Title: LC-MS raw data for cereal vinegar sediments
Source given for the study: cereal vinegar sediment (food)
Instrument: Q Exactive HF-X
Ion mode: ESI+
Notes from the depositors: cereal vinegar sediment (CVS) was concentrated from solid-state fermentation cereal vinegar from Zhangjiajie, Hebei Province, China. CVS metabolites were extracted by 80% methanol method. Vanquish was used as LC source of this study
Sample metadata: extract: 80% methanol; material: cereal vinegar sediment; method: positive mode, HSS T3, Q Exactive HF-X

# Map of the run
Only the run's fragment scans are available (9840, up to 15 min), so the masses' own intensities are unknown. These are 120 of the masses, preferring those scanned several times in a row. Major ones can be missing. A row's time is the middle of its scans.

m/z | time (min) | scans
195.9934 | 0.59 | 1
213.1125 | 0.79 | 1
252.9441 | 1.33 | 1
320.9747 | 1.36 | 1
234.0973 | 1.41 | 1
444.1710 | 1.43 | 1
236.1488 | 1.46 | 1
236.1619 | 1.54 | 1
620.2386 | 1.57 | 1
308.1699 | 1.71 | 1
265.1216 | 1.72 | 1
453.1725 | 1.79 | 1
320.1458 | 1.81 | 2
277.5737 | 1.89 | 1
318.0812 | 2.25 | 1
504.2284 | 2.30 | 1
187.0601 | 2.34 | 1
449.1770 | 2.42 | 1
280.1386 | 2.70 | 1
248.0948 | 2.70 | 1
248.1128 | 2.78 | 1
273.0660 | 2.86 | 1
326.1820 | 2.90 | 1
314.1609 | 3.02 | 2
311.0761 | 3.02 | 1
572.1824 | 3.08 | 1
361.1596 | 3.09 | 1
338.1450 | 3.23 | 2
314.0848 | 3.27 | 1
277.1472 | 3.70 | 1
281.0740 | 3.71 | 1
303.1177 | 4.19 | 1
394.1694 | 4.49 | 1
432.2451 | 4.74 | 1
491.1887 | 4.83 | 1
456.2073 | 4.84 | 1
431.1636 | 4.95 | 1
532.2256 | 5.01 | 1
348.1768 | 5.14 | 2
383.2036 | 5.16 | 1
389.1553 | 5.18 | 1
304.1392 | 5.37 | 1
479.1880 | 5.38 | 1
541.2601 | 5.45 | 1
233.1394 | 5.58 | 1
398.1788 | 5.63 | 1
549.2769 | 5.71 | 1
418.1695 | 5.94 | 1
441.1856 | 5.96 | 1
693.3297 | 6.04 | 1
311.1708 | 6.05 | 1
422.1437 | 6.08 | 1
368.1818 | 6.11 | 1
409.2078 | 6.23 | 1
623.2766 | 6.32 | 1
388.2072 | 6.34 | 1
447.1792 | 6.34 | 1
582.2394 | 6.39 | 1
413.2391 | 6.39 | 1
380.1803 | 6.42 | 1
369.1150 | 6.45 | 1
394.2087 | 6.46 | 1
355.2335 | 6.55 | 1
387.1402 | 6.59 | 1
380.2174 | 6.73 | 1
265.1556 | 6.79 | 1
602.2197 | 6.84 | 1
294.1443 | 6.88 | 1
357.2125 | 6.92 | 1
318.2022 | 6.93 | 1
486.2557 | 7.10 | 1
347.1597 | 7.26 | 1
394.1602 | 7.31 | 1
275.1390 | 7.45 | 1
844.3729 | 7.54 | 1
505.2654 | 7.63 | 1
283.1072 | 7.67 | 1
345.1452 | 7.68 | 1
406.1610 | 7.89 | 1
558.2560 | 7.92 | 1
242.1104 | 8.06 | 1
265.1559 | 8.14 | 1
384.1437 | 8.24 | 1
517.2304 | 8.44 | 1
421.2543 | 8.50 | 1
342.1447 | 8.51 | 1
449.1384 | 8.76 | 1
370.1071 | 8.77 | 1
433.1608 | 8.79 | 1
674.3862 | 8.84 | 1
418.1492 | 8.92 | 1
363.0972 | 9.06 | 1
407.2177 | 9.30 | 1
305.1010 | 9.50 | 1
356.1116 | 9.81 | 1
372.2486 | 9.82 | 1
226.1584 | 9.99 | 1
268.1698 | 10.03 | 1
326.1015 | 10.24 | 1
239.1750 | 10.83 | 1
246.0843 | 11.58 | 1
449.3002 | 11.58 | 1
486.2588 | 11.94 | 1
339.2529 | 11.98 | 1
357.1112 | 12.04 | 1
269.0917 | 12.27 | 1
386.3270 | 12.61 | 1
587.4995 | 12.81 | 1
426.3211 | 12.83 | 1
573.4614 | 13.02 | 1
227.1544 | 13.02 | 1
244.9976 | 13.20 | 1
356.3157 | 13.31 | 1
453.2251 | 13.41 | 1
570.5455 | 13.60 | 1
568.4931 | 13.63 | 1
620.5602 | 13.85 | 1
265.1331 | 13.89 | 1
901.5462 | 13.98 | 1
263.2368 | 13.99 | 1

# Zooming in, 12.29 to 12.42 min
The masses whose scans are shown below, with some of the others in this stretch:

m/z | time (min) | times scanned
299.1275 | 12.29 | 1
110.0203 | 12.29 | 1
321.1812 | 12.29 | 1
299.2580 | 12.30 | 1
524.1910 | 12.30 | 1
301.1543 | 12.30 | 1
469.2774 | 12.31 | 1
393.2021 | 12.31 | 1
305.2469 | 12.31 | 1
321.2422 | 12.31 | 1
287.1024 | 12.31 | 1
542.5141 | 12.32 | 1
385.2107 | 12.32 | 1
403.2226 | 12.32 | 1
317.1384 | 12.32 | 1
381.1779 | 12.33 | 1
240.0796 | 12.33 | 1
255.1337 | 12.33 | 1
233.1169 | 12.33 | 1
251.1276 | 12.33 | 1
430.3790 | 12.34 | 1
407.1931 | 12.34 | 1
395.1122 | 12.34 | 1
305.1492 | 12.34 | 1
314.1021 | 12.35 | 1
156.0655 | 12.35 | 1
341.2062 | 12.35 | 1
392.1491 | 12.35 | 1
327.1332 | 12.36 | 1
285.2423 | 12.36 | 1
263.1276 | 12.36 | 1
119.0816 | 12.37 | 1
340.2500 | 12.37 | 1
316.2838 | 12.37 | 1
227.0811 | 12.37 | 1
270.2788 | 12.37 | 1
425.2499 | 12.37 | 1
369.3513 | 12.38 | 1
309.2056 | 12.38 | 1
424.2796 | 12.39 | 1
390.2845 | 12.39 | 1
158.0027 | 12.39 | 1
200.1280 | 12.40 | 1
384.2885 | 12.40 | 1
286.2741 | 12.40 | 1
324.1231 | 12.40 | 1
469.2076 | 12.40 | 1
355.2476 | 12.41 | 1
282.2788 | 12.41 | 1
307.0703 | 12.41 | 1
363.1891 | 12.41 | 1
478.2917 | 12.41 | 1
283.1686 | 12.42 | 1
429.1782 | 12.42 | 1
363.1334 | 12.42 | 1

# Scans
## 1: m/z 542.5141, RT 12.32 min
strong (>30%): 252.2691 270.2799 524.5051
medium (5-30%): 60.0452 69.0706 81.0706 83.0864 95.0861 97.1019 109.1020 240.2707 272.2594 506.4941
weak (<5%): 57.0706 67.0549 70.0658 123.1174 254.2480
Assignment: C33H68NO4+; most likely C33H67NO4 as [M+H]+. No structure assigned. Likely class: Sphingolipids.
Fragment ions:
57.0706: C4H9+
60.0452: C2H6NO+
67.0549: C5H7+
69.0706: C5H9+
70.0658: C4H8N+
81.0706: C6H9+
83.0864: C6H11+
95.0861: C7H11+
97.1019: C7H13+
109.1020: C8H13+
252.2691: C17H34N+
270.2799: C17H36NO+
272.2594: C16H34NO2+
506.4941: C33H64NO2+ (2 H2O lost)
524.5051: C33H66NO3+ (H2O lost)

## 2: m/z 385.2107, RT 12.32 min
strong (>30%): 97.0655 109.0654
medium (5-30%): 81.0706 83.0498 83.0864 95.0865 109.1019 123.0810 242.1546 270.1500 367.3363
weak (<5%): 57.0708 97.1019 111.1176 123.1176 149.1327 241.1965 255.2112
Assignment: Best ion formula, uncertain: C22H29N2O4+.
Fragment ions:
57.0708: C4H9+
81.0706: C6H9+
83.0498: C5H7O+
83.0864: C6H11+
95.0865: C7H11+
97.0655: C6H9O+
97.1019: C7H13+
109.0654: C7H9O+
109.1019: C8H13+
111.1176: C8H15+
123.0810: C8H11O+
123.1176: C9H15+
149.1327: C11H17+
241.1965: C18H25+ (C4H4N2O4 lost)
242.1546: C16H20NO+ (C6H9NO3 lost)
255.2112: C19H27+ (C3H2N2O4 lost)
270.1500: C17H20NO2+ (C5H9NO2 lost)

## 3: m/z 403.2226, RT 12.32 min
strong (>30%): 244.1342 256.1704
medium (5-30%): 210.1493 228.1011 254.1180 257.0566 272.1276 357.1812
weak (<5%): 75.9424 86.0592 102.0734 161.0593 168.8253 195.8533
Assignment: Best ion formula, uncertain: C22H31N2O5+. This ion alone may not settle the call.
Fragment ions:
210.1493: C12H20NO2+ (C10H11NO3 lost)
244.1342: C15H18NO2+ (C7H13NO3 lost)
254.1180: C16H16NO2+ (C6H15NO3 lost)
256.1704: C17H22NO+ (C5H9NO4 lost)

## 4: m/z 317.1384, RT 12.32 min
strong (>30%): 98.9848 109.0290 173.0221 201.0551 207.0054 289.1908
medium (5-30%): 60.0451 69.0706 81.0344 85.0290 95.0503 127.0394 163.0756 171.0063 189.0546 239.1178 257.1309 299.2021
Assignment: Best ion formula, uncertain: C18H21O5+.

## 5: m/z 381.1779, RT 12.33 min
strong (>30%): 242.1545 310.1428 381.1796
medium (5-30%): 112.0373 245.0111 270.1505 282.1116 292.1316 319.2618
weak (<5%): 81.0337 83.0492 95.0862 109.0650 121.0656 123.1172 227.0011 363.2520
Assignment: Small ions: 123.1172 C9H15+, 95.0862 C7H11+.

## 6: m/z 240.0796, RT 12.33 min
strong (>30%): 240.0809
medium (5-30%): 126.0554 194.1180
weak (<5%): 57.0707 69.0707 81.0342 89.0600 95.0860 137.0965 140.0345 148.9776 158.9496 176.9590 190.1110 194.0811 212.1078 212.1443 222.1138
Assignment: Small ions: 137.0965 C9H13O+, 126.0554 C6H8NO2+, 95.0860 C7H11+, 81.0342 C5H5O+, 69.0707 C5H9+.

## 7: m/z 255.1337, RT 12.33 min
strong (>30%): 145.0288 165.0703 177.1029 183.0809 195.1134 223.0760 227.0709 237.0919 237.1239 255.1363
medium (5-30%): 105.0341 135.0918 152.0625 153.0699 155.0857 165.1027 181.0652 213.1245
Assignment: Best ion formula, uncertain: C12H19N2O4+. This ion alone may not settle the call.
Fragment ions:
105.0341: C7H5O+ (C5H14N2O3 lost)
135.0918: C8H11N2+ (C4H8O4 lost)
145.0288: C9H5O2+
165.1027: C9H13N2O+ (C3H6O3 lost)
177.1029: C10H13N2O+ (C2H6O3 lost)
195.1134: C10H15N2O2+ (C2H4O2 lost)
213.1245: C10H17N2O3+ (C2H2O lost)
237.1239: C12H17N2O3+ (H2O lost)
255.1363: C12H19N2O4+ precursor

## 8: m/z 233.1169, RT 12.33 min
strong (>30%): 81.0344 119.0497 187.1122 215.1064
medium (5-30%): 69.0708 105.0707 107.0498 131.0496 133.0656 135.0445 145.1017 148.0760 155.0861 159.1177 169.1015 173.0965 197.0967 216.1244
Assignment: Mass differences fit H2O to 215.1064, CH2O2 to 187.1122, C2H4O2 to 173.0965, CH2O2 + H2O to 169.1015. Small ions: 173.0965 C12H13O+, 169.1015 C13H13+, 159.1177 C12H15+, 155.0861 C12H11+, 145.1017 C11H13+, 107.0498 C7H7O+, 105.0707 C8H9+, 81.0344 C5H5O+.

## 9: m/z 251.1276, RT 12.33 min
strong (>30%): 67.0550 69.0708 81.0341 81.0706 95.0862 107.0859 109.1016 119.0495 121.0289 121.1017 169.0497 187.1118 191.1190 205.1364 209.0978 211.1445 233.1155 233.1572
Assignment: Mass differences fit CH2O2 + H2O to 187.1118. Small ions: 121.1017 C9H13+, 109.1016 C8H13+, 107.0859 C8H11+, 95.0862 C7H11+, 81.0706 C6H9+, 81.0341 C5H5O+, 67.0550 C5H7+.

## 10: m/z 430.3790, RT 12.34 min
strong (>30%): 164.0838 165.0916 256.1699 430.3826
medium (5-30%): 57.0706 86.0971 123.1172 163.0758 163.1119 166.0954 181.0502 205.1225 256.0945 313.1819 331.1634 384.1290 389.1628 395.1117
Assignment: Small ions: 123.1172 C9H15+, 86.0971 C5H12N+, 57.0706 C4H9+.

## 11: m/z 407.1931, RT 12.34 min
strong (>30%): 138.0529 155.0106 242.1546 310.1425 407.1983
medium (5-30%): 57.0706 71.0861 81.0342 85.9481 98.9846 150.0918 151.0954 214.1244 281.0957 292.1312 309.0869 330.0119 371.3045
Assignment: Best ion formula, uncertain: C22H28N2NaO4+. This ion alone may not settle the call.
Fragment ions:
57.0706: C4H9+
71.0861: C5H11+
81.0342: C5H5O+
138.0529: C5H9NNaO2+
150.0918: C9H12NO+
214.1244: C14H16NO+ (C8H12NNaO3 lost)
242.1546: C16H20NO+ (C6H8NNaO3 lost)
292.1312: C17H19NNaO2+ (C5H9NO2 lost)
309.0869: C15H14N2NaO4+ (C7H14 lost)
310.1425: C17H21NNaO3+ (C5H7NO lost)
407.1983: C22H28N2NaO4+ precursor

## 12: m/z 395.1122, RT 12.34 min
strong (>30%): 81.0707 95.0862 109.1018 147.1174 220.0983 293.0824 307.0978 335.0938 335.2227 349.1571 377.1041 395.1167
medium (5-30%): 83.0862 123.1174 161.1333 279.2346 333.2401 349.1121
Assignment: The ion is C22H19O7+.

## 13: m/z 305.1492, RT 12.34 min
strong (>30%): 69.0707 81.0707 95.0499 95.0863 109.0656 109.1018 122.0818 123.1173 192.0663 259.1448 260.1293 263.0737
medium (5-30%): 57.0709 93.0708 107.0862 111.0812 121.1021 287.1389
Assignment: C16H21N2O4+; most likely C16H20N2O4 as [M+H]+. No structure assigned.
Possible structures for C16H20N2O4 [M+H]+ (probability):
18% O=C1CC2OCC=C3CN4CCC5(C(=O)O)C(N1)C2C3CC45
82% not listed
Fragment ions:
57.0709: C4H9+
69.0707: C5H9+
81.0707: C6H9+
93.0708: C7H9+
95.0499: C6H7O+
95.0863: C7H11+
107.0862: C8H11+ (C8H10N2O4 lost)
109.0656: C7H9O+ (C9H12N2O3 lost)
109.1018: C8H13+ (C8H8N2O4 lost)
111.0812: C7H11O+ (C9H10N2O3 lost)
121.1021: C9H13+ (C7H8N2O4 lost)
122.0818: C4H12NO3+ (C12H9NO lost)
123.1173: C9H15+ (C7H6N2O4 lost)
192.0663: C10H10NO3+ (C6H11NO lost)
259.1448: C15H19N2O2+ (CH2O2 lost)
260.1293: C15H18NO3+ (CH3NO lost)

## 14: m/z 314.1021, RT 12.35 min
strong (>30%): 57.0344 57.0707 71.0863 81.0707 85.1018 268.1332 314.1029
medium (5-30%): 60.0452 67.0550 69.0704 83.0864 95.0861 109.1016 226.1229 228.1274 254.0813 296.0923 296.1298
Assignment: Best ion formula, uncertain: C17H16NO5+.
Fragment ions:
57.0344: C3H5O+
57.0707: C4H9+
60.0452: C2H6NO+
67.0550: C5H7+
69.0704: C5H9+
81.0707: C6H9+
95.0861: C7H11+
226.1229: C15H16NO+ (C2O4 lost)
296.0923: C17H14NO4+ (H2O lost)
314.1029: C17H16NO5+ precursor

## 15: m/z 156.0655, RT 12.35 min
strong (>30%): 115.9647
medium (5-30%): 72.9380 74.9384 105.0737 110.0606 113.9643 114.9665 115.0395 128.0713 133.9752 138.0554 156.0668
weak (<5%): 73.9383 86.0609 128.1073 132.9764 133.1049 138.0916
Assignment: Best ion formula, uncertain: C7H10NO3+. This spectrum alone may not be enough to confirm it. Much of the strong signal is not assigned to this ion.

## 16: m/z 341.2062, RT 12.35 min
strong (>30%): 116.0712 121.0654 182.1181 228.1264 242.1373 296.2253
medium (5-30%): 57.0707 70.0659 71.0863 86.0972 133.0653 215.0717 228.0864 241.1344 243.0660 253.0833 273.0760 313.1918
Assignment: Best ion formula, uncertain: C17H29N2O5+. This ion alone may not settle the call.
Fragment ions:
57.0707: C4H9+
70.0659: C4H8N+
71.0863: C5H11+
86.0972: C5H12N+
116.0712: C5H10NO2+
121.0654: C8H9O+
133.0653: C9H9O+
182.1181: C10H16NO2+ (C7H13NO3 lost)
228.1264: C14H16N2O+•
241.1344: C15H17N2O+

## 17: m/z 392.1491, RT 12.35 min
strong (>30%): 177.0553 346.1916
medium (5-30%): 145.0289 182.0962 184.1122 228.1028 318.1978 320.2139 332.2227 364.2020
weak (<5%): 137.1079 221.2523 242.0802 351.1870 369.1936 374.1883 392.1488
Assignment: C23H22NO5+; most likely C23H21NO5 as [M+H]+. No structure assigned.
Fragment ions:
145.0289: C9H5O2+
177.0553: C10H9O3+
184.1122: C13H14N+
228.1028: C14H14NO2+ (C9H8O3 lost)
392.1488: C23H22NO5+ precursor

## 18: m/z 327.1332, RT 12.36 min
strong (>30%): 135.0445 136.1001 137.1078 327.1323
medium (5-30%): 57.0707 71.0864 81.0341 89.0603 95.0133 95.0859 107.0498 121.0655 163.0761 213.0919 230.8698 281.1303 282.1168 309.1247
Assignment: Best formula C18H18N2O4 as [M+H]+; not identified further.
Fragment ions:
57.0707: C4H9+
71.0864: C5H11+
81.0341: C5H5O+
95.0133: C5H3O2+
95.0859: C7H11+
107.0498: C7H7O+
121.0655: C8H9O+
135.0445: C8H7O2+ (C10H12N2O2 lost)
136.1001: C8H12N2+•
137.1078: C8H13N2+ (C10H6O4 lost)
163.0761: C10H11O2+ (C8H8N2O2 lost)
213.0919: C14H13O2+ (C4H6N2O2 lost)
281.1303: C17H17N2O2+ (CH2O2 lost)
309.1247: C18H17N2O3+ (H2O lost)
327.1323: C18H19N2O4+ precursor

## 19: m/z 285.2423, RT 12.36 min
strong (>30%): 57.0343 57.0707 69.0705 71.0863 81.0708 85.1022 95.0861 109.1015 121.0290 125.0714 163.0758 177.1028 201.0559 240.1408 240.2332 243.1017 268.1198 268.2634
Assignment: Small ions: 109.1015 C8H13+, 95.0861 C7H11+, 81.0708 C6H9+, 71.0863 C5H11+, 69.0705 C5H9+, 57.0343 C3H5O+.

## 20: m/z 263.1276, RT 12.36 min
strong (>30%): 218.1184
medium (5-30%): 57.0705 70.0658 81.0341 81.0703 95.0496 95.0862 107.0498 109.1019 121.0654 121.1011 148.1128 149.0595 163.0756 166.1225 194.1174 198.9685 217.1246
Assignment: Small ions: 121.0654 C8H9O+, 109.1019 C8H13+, 107.0498 C7H7O+, 95.0862 C7H11+, 95.0496 C6H7O+, 81.0703 C6H9+, 81.0341 C5H5O+, 70.0658 C4H8N+, 57.0705 C4H9+.

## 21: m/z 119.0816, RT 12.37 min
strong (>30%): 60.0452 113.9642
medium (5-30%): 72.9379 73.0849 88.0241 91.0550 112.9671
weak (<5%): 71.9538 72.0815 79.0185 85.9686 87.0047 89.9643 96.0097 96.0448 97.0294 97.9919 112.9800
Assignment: Best ion formula, uncertain: C4H11N2O2+. This spectrum alone may not be enough to confirm it. Much of the strong signal is not assigned to this ion.

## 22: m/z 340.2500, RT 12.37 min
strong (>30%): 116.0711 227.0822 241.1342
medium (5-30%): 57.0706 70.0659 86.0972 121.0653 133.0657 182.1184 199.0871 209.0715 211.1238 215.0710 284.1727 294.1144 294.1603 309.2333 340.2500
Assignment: Small ions: 121.0653 C8H9O+, 116.0711 C5H10NO2+, 86.0972 C5H12N+, 70.0659 C4H8N+, 57.0706 C4H9+.

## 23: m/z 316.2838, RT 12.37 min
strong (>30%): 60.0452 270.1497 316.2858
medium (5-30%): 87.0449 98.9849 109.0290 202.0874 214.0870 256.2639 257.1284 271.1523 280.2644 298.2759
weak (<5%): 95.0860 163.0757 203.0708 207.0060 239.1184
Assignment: Mass differences fit C2H4O2 to 256.2639. Small ions: 109.0290 C6H5O2+, 87.0449 C4H7O2+.

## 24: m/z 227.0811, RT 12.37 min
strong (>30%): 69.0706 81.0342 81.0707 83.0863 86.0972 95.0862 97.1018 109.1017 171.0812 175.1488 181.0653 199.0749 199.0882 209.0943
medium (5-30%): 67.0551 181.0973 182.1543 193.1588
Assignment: Mass differences fit CO to 199.0882. Small ions: 95.0862 C7H11+, 86.0972 C5H12N+, 81.0707 C6H9+, 81.0342 C5H5O+, 69.0706 C5H9+.

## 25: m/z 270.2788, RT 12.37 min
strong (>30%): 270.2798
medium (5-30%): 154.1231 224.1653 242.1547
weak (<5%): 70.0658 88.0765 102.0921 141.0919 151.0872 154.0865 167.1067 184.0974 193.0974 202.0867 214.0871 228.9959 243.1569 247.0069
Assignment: Small ions: 102.0921 C5H12NO+, 88.0765 C4H10NO+, 70.0658 C4H8N+.

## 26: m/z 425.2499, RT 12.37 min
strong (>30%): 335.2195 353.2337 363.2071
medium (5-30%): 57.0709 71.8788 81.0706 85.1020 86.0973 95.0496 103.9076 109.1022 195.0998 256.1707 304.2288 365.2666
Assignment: Small ions: 109.1022 C8H13+, 95.0496 C6H7O+, 86.0973 C5H12N+, 85.1020 C6H13+, 81.0706 C6H9+.

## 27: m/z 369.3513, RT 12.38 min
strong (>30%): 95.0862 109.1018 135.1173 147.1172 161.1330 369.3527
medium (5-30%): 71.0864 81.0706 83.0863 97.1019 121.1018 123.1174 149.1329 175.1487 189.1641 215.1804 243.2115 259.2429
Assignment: The ion is C27H45+. Likely class: Steroids and steroid derivatives.
Fragment ions:
71.0864: C5H11+
81.0706: C6H9+
83.0863: C6H11+
95.0862: C7H11+
97.1019: C7H13+
109.1018: C8H13+
121.1018: C9H13+
123.1174: C9H15+
135.1173: C10H15+
147.1172: C11H15+
149.1329: C11H17+
161.1330: C12H17+
175.1487: C13H19+ (C14H26 lost)
189.1641: C14H21+ (C13H24 lost)
215.1804: C16H23+ (C11H22 lost)
243.2115: C18H27+ (C9H18 lost)
259.2429: C19H31+ (C8H14 lost)
369.3527: C27H45+ precursor

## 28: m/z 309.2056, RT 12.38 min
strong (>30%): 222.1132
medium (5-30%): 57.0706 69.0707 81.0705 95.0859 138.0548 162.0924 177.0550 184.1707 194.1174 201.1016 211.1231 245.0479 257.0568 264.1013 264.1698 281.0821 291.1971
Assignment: Best ion formula, uncertain: C18H29O4+. This ion alone may not settle the call.

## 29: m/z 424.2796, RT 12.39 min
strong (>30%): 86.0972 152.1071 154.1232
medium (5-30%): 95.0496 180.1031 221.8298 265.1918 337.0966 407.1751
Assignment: Small ions: 154.1232 C9H16NO+, 95.0496 C6H7O+, 86.0972 C5H12N+.

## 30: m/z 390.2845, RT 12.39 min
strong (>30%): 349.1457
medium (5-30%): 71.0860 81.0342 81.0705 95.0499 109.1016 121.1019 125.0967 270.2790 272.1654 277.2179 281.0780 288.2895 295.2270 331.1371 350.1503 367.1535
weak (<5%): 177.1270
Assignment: Small ions: 125.0967 C8H13O+, 121.1019 C9H13+, 109.1016 C8H13+, 95.0499 C6H7O+, 81.0705 C6H9+, 81.0342 C5H5O+, 71.0860 C5H11+.

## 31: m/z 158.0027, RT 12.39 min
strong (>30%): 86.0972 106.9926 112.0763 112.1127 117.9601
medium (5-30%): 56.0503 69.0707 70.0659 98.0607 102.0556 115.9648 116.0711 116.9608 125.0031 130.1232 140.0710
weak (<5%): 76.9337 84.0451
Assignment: Unassigned.

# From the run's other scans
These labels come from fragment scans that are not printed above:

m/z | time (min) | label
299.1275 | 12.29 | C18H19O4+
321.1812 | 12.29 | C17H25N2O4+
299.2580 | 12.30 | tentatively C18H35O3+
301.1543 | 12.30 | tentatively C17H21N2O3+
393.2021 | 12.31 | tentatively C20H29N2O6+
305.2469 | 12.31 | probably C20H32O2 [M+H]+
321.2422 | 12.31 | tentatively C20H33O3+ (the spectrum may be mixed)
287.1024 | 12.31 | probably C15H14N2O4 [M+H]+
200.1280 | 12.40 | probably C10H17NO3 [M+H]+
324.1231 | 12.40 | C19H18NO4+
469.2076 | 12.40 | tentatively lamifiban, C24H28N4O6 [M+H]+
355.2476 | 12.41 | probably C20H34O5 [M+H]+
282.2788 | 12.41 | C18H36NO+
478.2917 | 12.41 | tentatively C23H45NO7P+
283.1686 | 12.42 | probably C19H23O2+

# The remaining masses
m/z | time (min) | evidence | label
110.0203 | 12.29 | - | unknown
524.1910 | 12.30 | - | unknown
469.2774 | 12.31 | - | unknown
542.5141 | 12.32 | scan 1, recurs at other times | probably C33H67NO4 [M+H]+ (perhaps background, or a peak's tail)
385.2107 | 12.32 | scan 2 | tentatively C22H29N2O4+
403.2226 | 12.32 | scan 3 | tentatively C22H31N2O5+
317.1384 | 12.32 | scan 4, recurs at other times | tentatively C18H21O5+ (perhaps background, or a peak's tail)
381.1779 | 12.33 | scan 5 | unknown
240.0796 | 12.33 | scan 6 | unknown
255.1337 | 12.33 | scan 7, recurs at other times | tentatively C12H19N2O4+ (perhaps background, or a peak's tail)
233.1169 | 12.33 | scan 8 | unknown
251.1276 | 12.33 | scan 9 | unknown
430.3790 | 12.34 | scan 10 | unknown
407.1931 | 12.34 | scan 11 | tentatively C22H28N2NaO4+
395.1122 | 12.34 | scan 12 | probably C22H19O7+
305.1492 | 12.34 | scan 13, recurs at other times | probably C16H20N2O4 [M+H]+ (perhaps background, or a peak's tail)
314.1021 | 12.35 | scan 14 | tentatively C17H16NO5+
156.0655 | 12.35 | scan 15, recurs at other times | tentatively C7H10NO3+ (the spectrum may be mixed) (perhaps background, or a peak's tail)
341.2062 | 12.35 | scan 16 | tentatively C17H29N2O5+
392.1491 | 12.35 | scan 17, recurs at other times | probably C23H21NO5 [M+H]+ (perhaps background, or a peak's tail)
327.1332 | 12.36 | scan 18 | probably C18H18N2O4 [M+H]+
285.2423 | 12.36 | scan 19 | unknown
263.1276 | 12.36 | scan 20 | unknown
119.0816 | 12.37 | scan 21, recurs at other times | tentatively C4H11N2O2+ (the spectrum may be mixed) (perhaps background, or a peak's tail)
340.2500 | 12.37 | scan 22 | unknown
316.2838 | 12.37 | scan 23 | unknown
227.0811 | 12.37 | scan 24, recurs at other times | unknown (perhaps background, or a peak's tail)
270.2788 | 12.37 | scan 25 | unknown
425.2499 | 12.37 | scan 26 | unknown
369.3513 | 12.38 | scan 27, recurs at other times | C27H45+ (perhaps background, or a peak's tail)
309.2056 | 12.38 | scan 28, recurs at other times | tentatively C18H29O4+ (perhaps background, or a peak's tail)
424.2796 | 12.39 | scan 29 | unknown
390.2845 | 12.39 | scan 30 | unknown
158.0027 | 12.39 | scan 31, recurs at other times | unknown (perhaps background, or a peak's tail)
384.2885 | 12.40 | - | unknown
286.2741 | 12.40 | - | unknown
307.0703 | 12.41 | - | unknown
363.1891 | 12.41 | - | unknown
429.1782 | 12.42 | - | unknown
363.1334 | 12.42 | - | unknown